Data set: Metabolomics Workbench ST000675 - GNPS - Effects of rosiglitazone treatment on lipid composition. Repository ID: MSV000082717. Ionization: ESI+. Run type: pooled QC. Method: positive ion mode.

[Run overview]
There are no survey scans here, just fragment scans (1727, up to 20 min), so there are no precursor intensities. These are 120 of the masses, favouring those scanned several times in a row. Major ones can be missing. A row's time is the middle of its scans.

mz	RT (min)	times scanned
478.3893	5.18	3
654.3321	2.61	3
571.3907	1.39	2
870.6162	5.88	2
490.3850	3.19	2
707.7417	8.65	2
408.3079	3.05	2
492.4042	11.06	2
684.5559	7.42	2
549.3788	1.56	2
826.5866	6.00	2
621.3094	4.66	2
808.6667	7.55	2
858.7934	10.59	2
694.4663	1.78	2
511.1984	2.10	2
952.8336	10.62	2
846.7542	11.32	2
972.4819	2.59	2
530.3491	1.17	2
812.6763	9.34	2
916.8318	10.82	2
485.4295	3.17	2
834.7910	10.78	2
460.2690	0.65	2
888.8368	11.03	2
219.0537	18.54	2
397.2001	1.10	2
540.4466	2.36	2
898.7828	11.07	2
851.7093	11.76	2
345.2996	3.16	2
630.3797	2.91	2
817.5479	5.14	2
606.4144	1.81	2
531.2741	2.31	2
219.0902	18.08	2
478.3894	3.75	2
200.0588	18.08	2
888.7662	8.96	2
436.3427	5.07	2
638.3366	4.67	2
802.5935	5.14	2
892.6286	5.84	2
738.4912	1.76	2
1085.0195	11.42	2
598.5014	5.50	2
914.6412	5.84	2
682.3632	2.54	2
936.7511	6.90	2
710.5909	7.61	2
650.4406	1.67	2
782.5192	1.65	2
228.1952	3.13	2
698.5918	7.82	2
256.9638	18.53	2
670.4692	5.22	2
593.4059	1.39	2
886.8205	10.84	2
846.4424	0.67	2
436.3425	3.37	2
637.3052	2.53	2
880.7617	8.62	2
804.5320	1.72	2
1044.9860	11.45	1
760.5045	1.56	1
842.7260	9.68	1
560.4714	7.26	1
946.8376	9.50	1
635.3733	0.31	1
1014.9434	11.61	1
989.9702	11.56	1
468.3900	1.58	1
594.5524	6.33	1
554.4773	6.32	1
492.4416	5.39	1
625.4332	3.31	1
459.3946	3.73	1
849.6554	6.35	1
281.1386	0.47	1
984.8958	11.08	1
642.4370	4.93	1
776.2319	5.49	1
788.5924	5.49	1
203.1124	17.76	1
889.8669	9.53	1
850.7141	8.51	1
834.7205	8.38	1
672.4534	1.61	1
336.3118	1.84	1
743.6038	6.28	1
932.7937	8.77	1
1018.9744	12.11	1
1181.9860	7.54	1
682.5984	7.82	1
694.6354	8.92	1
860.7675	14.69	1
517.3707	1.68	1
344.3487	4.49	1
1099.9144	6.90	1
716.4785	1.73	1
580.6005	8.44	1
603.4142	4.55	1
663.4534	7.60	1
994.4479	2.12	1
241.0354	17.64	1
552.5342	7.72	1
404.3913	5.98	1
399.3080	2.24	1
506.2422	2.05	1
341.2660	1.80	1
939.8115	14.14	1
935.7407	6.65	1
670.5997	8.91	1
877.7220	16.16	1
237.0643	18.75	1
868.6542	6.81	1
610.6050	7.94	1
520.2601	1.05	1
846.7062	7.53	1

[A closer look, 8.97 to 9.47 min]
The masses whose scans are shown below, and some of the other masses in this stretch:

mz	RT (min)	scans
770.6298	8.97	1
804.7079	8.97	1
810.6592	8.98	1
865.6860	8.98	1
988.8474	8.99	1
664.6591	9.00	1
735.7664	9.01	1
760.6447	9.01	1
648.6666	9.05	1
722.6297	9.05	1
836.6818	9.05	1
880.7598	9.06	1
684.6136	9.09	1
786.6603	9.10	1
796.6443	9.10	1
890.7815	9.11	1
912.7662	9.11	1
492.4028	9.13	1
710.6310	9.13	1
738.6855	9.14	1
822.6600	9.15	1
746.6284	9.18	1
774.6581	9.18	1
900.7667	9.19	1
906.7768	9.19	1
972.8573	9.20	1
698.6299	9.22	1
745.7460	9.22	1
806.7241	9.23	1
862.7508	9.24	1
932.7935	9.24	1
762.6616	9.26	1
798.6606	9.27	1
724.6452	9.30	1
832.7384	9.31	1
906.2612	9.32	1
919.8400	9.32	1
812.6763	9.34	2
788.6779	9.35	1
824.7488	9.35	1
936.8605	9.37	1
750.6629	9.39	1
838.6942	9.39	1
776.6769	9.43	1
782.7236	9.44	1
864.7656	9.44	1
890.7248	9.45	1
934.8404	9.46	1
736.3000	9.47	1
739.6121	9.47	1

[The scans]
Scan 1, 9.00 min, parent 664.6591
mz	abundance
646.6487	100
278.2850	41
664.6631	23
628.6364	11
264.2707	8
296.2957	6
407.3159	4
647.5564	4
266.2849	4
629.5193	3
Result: Ion C43H86NO3+, likely [M+H]+ of C43H85NO3; structure open.
Peak assignments: m/z 264.2707 C18H34N+; m/z 278.2850 C19H36N+; m/z 296.2957 C19H38NO+; m/z 646.6487 C43H84NO2+ (H2O lost); m/z 664.6631 C43H86NO3+ (precursor)

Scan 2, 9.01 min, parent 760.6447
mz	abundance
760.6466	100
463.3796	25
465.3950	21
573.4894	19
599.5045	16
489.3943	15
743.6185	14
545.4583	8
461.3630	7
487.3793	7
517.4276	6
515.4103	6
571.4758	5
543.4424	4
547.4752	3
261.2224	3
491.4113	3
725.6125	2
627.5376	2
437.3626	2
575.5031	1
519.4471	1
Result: [M+NH4]+ of TG 44:4, C47H82O6 (rule-based lipid annotation). Sum composition; the individual chains are not resolved.
Peak assignments: m/z 261.2224 C18H29O+; m/z 437.3626 C27H49O4+; m/z 461.3630 C29H49O4+; m/z 463.3796 C29H51O4+; m/z 465.3950 C29H53O4+; m/z 487.3793 C31H51O4+; m/z 489.3943 C31H53O4+; m/z 491.4113 C31H55O4+; m/z 515.4103 C33H55O4+; m/z 517.4276 C33H57O4+; m/z 543.4424 C35H59O4+; m/z 545.4583 C35H61O4+; m/z 547.4752 C35H63O4+; m/z 571.4758 C37H63O4+; m/z 573.4894 C37H65O4+; m/z 575.5031 C37H67O4+; m/z 599.5045 C39H67O4+; m/z 627.5376 C41H71O4+; m/z 725.6125 C47H81O5+ (H2O + NH3 lost); m/z 743.6185 C47H83O6+ (NH3 lost); m/z 760.6466 C47H86NO6+ (precursor)

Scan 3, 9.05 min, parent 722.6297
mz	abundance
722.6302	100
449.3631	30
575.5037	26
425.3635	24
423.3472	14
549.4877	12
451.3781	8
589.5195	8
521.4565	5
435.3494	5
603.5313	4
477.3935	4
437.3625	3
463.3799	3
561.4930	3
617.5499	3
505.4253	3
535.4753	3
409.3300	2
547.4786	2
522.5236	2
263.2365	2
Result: [M+NH4]+ of TG 41:2, C44H80O6 (rule-based lipid annotation). Sum composition; the individual chains are not resolved.
Peak assignments: m/z 263.2365 C18H31O+; m/z 409.3300 C25H45O4+; m/z 423.3472 C26H47O4+; m/z 425.3635 C26H49O4+; m/z 435.3494 C27H47O4+; m/z 437.3625 C27H49O4+; m/z 449.3631 C28H49O4+; m/z 451.3781 C28H51O4+; m/z 463.3799 C29H51O4+; m/z 477.3935 C30H53O4+; m/z 505.4253 C32H57O4+; m/z 521.4565 C33H61O4+; m/z 522.5236 C34H68NO2+; m/z 535.4753 C34H63O4+; m/z 549.4877 C35H65O4+; m/z 575.5037 C37H67O4+; m/z 589.5195 C38H69O4+; m/z 617.5499 C40H73O4+; m/z 722.6302 C44H84NO6+ (precursor)

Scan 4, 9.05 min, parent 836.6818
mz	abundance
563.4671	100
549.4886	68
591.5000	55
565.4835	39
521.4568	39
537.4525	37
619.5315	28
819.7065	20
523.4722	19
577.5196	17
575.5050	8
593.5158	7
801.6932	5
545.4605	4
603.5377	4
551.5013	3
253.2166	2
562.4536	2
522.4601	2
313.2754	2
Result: Tentative composition C53H90NO6+.
Peak assignments: m/z 521.4568 C33H61O4+; m/z 523.4722 C33H63O4+; m/z 537.4525 C33H61O5+; m/z 549.4886 C35H65O4+; m/z 563.4671 C35H63O5+; m/z 565.4835 C35H65O5+; m/z 575.5050 C37H67O4+; m/z 577.5196 C37H69O4+; m/z 591.5000 C37H67O5+; m/z 593.5158 C37H69O5+; m/z 619.5315 C39H71O5+

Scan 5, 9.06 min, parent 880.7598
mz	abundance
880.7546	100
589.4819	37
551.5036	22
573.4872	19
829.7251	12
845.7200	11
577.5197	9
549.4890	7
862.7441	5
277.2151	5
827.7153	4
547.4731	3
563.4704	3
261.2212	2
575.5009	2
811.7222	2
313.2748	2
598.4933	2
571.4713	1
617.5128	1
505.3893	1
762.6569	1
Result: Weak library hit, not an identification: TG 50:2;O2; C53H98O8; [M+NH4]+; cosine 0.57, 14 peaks. Formula: undetermined.

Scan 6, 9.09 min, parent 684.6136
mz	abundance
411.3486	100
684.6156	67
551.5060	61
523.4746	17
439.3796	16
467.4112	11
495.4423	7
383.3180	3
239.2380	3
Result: triacylglycerol; TG 38:0; C41H78O6; [M+NH4]+. Only the total of carbons and double bonds is known.
Peak assignments: m/z 411.3486 C25H47O4+; m/z 439.3796 C27H51O4+; m/z 467.4112 C29H55O4+; m/z 495.4423 C31H59O4+; m/z 523.4746 C33H63O4+; m/z 551.5060 C35H67O4+; m/z 684.6156 C41H82NO6+ (precursor)

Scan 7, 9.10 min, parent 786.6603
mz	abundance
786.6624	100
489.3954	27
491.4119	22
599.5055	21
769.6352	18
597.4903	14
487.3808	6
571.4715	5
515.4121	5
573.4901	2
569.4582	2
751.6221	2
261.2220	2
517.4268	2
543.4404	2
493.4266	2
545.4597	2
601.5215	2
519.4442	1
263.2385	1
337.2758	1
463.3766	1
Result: Lipid: TG 46:5 (C49H84O6, [M+NH4]+). Sum composition; the individual chains are not resolved.
Peak assignments: m/z 261.2220 C18H29O+; m/z 263.2385 C18H31O+; m/z 487.3808 C31H51O4+; m/z 489.3954 C31H53O4+; m/z 491.4119 C31H55O4+; m/z 493.4266 C31H57O4+; m/z 515.4121 C33H55O4+; m/z 517.4268 C33H57O4+; m/z 519.4442 C33H59O4+; m/z 543.4404 C35H59O4+; m/z 545.4597 C35H61O4+; m/z 569.4582 C37H61O4+; m/z 571.4715 C37H63O4+; m/z 573.4901 C37H65O4+; m/z 597.4903 C39H65O4+; m/z 599.5055 C39H67O4+; m/z 601.5215 C39H69O4+; m/z 751.6221 C49H83O5+ (H2O + NH3 lost); m/z 769.6352 C49H85O6+ (NH3 lost); m/z 786.6624 C49H88NO6+ (precursor)

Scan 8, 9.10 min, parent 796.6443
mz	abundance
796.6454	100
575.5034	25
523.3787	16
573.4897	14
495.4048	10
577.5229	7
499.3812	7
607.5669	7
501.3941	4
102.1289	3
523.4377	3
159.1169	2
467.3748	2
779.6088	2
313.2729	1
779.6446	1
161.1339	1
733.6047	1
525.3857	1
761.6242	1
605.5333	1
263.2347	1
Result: Tentative composition C50H86NO6+.
Peak assignments: m/z 159.1169 C12H15+; m/z 161.1339 C12H17+; m/z 313.2729 C19H37O3+; m/z 467.3748 C28H51O5+; m/z 495.4048 C30H55O5+; m/z 499.3812 C32H51O4+; m/z 501.3941 C32H53O4+; m/z 523.3787 C34H51O4+; m/z 523.4377 C32H59O5+; m/z 573.4897 C37H65O4+; m/z 575.5034 C37H67O4+; m/z 577.5229 C37H69O4+; m/z 605.5333 C42H69O2+; m/z 607.5669 C39H75O4+; m/z 796.6454 C50H86NO6+ (precursor)

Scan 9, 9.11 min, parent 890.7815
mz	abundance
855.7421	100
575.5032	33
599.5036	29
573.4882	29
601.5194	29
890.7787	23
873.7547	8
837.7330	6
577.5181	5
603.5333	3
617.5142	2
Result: Ion C55H104NO7+, likely [M+NH4]+ of C55H100O7; structure open.
Peak assignments: m/z 573.4882 C37H65O4+; m/z 575.5032 C37H67O4+; m/z 577.5181 C37H69O4+; m/z 601.5194 C39H69O4+; m/z 837.7330 C55H97O5+ (2 H2O + NH3 lost); m/z 855.7421 C55H99O6+ (H2O + NH3 lost); m/z 873.7547 C55H101O7+ (NH3 lost); m/z 890.7787 C55H104NO7+ (precursor)

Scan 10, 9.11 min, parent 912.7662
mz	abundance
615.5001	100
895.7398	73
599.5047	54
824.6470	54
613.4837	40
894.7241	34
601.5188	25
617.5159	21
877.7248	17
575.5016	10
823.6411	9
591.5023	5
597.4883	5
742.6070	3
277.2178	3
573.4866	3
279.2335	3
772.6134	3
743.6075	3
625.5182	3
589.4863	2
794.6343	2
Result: Tentative composition C57H102NO7+.
Peak assignments: m/z 575.5016 C37H67O4+; m/z 597.4883 C39H65O4+; m/z 599.5047 C39H67O4+; m/z 601.5188 C39H69O4+; m/z 613.4837 C39H65O5+; m/z 615.5001 C39H67O5+; m/z 617.5159 C39H69O5+; m/z 895.7398 C57H99O7+ (NH3 lost)

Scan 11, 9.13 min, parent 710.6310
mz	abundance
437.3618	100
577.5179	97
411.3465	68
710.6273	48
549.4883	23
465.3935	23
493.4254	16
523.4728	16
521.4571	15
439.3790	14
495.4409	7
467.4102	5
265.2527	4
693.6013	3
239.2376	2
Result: Lipid: TG 40:1 (C43H80O6, [M+NH4]+). Only the total of carbons and double bonds is known.
Peak assignments: m/z 265.2527 C18H33O+; m/z 411.3465 C25H47O4+; m/z 437.3618 C27H49O4+; m/z 439.3790 C27H51O4+; m/z 465.3935 C29H53O4+; m/z 467.4102 C29H55O4+; m/z 493.4254 C31H57O4+; m/z 495.4409 C31H59O4+; m/z 521.4571 C33H61O4+; m/z 523.4728 C33H63O4+; m/z 549.4883 C35H65O4+; m/z 577.5179 C37H69O4+; m/z 710.6273 C43H84NO6+ (precursor)

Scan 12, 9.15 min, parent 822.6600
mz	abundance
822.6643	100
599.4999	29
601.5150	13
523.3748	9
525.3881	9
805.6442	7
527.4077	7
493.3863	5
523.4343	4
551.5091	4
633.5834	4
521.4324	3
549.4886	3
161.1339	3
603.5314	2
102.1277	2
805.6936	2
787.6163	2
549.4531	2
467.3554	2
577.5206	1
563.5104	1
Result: Tentative composition C52H88NO6+.

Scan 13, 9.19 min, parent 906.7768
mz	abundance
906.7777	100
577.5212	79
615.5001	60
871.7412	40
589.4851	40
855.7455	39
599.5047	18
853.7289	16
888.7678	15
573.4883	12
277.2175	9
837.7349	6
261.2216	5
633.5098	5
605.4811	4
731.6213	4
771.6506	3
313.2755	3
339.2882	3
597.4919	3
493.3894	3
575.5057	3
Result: Tentative composition C55H104NO8+.
Peak assignments: m/z 261.2216 C18H29O+; m/z 277.2175 C18H29O2+; m/z 573.4883 C37H65O4+; m/z 577.5212 C37H69O4+; m/z 589.4851 C37H65O5+; m/z 605.4811 C37H65O6+; m/z 633.5098 C39H69O6+; m/z 731.6213 C46H83O6+; m/z 853.7289 C55H97O6+ (2 H2O + NH3 lost); m/z 871.7412 C55H99O7+ (H2O + NH3 lost); m/z 888.7678 C55H102NO7+ (H2O lost); m/z 906.7777 C55H104NO8+ (precursor)

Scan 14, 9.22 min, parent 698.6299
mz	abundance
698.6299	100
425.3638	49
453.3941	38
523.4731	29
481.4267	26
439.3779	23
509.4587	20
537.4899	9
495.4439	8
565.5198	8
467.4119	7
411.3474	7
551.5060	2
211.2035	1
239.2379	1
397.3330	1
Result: Lipid: TG 39:0 (C42H80O6, [M+NH4]+). Sum composition; the individual chains are not resolved.
Peak assignments: m/z 411.3474 C25H47O4+; m/z 425.3638 C26H49O4+; m/z 439.3779 C27H51O4+; m/z 453.3941 C28H53O4+; m/z 467.4119 C29H55O4+; m/z 481.4267 C30H57O4+; m/z 495.4439 C31H59O4+; m/z 509.4587 C32H61O4+; m/z 523.4731 C33H63O4+; m/z 537.4899 C34H65O4+; m/z 551.5060 C35H67O4+; m/z 565.5198 C36H69O4+; m/z 698.6299 C42H84NO6+ (precursor)

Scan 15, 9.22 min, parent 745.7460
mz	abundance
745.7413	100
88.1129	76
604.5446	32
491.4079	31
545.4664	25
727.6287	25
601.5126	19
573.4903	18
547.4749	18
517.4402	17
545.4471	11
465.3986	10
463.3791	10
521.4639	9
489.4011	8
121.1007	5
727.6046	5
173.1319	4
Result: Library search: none. Formula: undetermined. By mass alone: 121.1007 C9H13+, 88.1129 C5H14N+.

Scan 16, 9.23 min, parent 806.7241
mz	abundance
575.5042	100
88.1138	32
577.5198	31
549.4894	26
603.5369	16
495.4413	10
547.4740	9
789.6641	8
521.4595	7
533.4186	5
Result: The ion is C50H96NO6+.
Peak assignments: m/z 495.4413 C31H59O4+; m/z 521.4595 C33H61O4+; m/z 547.4740 C35H63O4+; m/z 549.4894 C35H65O4+; m/z 575.5042 C37H67O4+; m/z 577.5198 C37H69O4+; m/z 603.5369 C39H71O4+

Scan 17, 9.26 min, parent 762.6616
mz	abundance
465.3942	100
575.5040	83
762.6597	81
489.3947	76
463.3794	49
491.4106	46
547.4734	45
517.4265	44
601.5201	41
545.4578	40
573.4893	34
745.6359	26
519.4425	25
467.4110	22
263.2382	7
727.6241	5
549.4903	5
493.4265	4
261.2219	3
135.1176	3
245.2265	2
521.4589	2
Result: triacylglycerol; TG 44:3; C47H84O6; [M+NH4]+.
Peak assignments: m/z 263.2382 C18H31O+; m/z 463.3794 C29H51O4+; m/z 465.3942 C29H53O4+; m/z 467.4110 C29H55O4+; m/z 489.3947 C31H53O4+; m/z 491.4106 C31H55O4+; m/z 493.4265 C31H57O4+; m/z 517.4265 C33H57O4+; m/z 519.4425 C33H59O4+; m/z 545.4578 C35H61O4+; m/z 547.4734 C35H63O4+; m/z 549.4903 C35H65O4+; m/z 573.4893 C37H65O4+; m/z 575.5040 C37H67O4+; m/z 601.5201 C39H69O4+; m/z 727.6241 C47H83O5+ (H2O + NH3 lost); m/z 745.6359 C47H85O6+ (NH3 lost); m/z 762.6597 C47H88NO6+ (precursor)

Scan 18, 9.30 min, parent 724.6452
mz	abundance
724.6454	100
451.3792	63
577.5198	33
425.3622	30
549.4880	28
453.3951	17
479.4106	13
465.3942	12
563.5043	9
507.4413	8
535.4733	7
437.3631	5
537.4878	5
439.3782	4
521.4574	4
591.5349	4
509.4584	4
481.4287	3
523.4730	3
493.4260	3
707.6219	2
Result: triacylglycerol; TG 41:1; C44H82O6; [M+NH4]+.
Peak assignments: m/z 425.3622 C26H49O4+; m/z 437.3631 C27H49O4+; m/z 439.3782 C27H51O4+; m/z 451.3792 C28H51O4+; m/z 453.3951 C28H53O4+; m/z 465.3942 C29H53O4+; m/z 479.4106 C30H55O4+; m/z 481.4287 C30H57O4+; m/z 493.4260 C31H57O4+; m/z 507.4413 C32H59O4+; m/z 509.4584 C32H61O4+; m/z 521.4574 C33H61O4+; m/z 523.4730 C33H63O4+; m/z 535.4733 C34H63O4+; m/z 537.4878 C34H65O4+; m/z 549.4880 C35H65O4+; m/z 563.5043 C36H67O4+; m/z 577.5198 C37H69O4+; m/z 591.5349 C38H71O4+; m/z 724.6454 C44H86NO6+ (precursor)

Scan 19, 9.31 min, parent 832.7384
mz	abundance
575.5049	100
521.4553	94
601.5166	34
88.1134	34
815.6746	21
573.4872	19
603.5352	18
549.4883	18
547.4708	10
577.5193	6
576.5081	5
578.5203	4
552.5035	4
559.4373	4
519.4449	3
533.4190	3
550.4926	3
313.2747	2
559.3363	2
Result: The ion is C52H98NO6+.
Peak assignments: m/z 521.4553 C33H61O4+; m/z 547.4708 C35H63O4+; m/z 549.4883 C35H65O4+; m/z 552.5035 C34H66NO4+; m/z 573.4872 C37H65O4+; m/z 575.5049 C37H67O4+; m/z 577.5193 C37H69O4+; m/z 603.5352 C39H71O4+

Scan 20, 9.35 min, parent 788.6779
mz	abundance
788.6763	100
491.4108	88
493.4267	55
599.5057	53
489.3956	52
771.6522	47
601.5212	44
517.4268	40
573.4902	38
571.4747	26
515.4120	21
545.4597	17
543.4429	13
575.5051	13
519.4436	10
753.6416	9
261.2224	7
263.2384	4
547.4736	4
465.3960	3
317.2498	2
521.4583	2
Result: Lipid: TG 46:4 (C49H86O6, [M+NH4]+). Only the total of carbons and double bonds is known.
Peak assignments: m/z 261.2224 C18H29O+; m/z 263.2384 C18H31O+; m/z 489.3956 C31H53O4+; m/z 491.4108 C31H55O4+; m/z 493.4267 C31H57O4+; m/z 515.4120 C33H55O4+; m/z 517.4268 C33H57O4+; m/z 519.4436 C33H59O4+; m/z 543.4429 C35H59O4+; m/z 545.4597 C35H61O4+; m/z 547.4736 C35H63O4+; m/z 571.4747 C37H63O4+; m/z 573.4902 C37H65O4+; m/z 575.5051 C37H67O4+; m/z 599.5057 C39H67O4+; m/z 601.5212 C39H69O4+; m/z 753.6416 C49H85O5+ (H2O + NH3 lost); m/z 771.6522 C49H87O6+ (NH3 lost); m/z 788.6763 C49H90NO6+ (precursor)

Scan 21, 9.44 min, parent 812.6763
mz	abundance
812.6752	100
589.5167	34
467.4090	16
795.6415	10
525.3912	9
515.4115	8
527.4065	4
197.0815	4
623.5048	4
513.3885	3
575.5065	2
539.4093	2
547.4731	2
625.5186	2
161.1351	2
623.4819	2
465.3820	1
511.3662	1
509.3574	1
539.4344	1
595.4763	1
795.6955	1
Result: The ion is C49H91NNaO6+. Another ion of the same compound would help confirm this.
Peak assignments: m/z 197.0815 C10H13O4+; m/z 525.3912 C32H54NaO4+; m/z 527.4065 C32H56NaO4+; m/z 539.4093 C33H56NaO4+; m/z 539.4344 C32H59O6+; m/z 575.5065 C37H67O4+; m/z 589.5167 C36H70NaO4+; m/z 623.5048 C39H68NaO4+; m/z 625.5186 C39H70NaO4+; m/z 812.6752 C49H91NNaO6+ (precursor)

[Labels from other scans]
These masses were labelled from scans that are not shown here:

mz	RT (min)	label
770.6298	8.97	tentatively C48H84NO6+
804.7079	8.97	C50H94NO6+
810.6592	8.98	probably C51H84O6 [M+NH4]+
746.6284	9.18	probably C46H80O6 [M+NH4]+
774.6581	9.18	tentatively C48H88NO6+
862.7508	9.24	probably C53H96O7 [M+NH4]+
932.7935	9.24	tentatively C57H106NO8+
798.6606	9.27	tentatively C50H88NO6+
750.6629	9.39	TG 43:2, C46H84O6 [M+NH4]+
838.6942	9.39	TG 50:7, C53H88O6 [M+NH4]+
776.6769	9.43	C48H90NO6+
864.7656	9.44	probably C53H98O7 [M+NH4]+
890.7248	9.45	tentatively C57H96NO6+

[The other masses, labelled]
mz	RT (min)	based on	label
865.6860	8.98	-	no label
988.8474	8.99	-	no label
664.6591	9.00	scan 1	probably C43H85NO3 [M+H]+
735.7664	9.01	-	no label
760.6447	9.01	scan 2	TG 44:4, C47H82O6 [M+NH4]+
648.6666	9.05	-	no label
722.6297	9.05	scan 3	TG 41:2, C44H80O6 [M+NH4]+
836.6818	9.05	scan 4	tentatively C53H90NO6+
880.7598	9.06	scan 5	no label
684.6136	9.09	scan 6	TG 38:0, C41H78O6 [M+NH4]+
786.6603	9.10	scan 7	TG 46:5, C49H84O6 [M+NH4]+
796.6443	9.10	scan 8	tentatively C50H86NO6+
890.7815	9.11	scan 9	probably C55H100O7 [M+NH4]+
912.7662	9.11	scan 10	tentatively C57H102NO7+
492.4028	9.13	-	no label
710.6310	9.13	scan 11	TG 40:1, C43H80O6 [M+NH4]+
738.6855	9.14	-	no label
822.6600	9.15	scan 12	tentatively C52H88NO6+
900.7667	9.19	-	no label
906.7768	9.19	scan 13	tentatively C55H104NO8+
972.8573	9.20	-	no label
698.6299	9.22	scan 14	TG 39:0, C42H80O6 [M+NH4]+
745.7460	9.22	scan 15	no label
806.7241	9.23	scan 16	C50H96NO6+
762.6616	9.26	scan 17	TG 44:3, C47H84O6 [M+NH4]+
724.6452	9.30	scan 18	TG 41:1, C44H82O6 [M+NH4]+
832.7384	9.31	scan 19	C52H98NO6+
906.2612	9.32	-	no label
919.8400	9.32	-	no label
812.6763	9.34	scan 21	probably C49H91NNaO6+
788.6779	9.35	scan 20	TG 46:4, C49H86O6 [M+NH4]+
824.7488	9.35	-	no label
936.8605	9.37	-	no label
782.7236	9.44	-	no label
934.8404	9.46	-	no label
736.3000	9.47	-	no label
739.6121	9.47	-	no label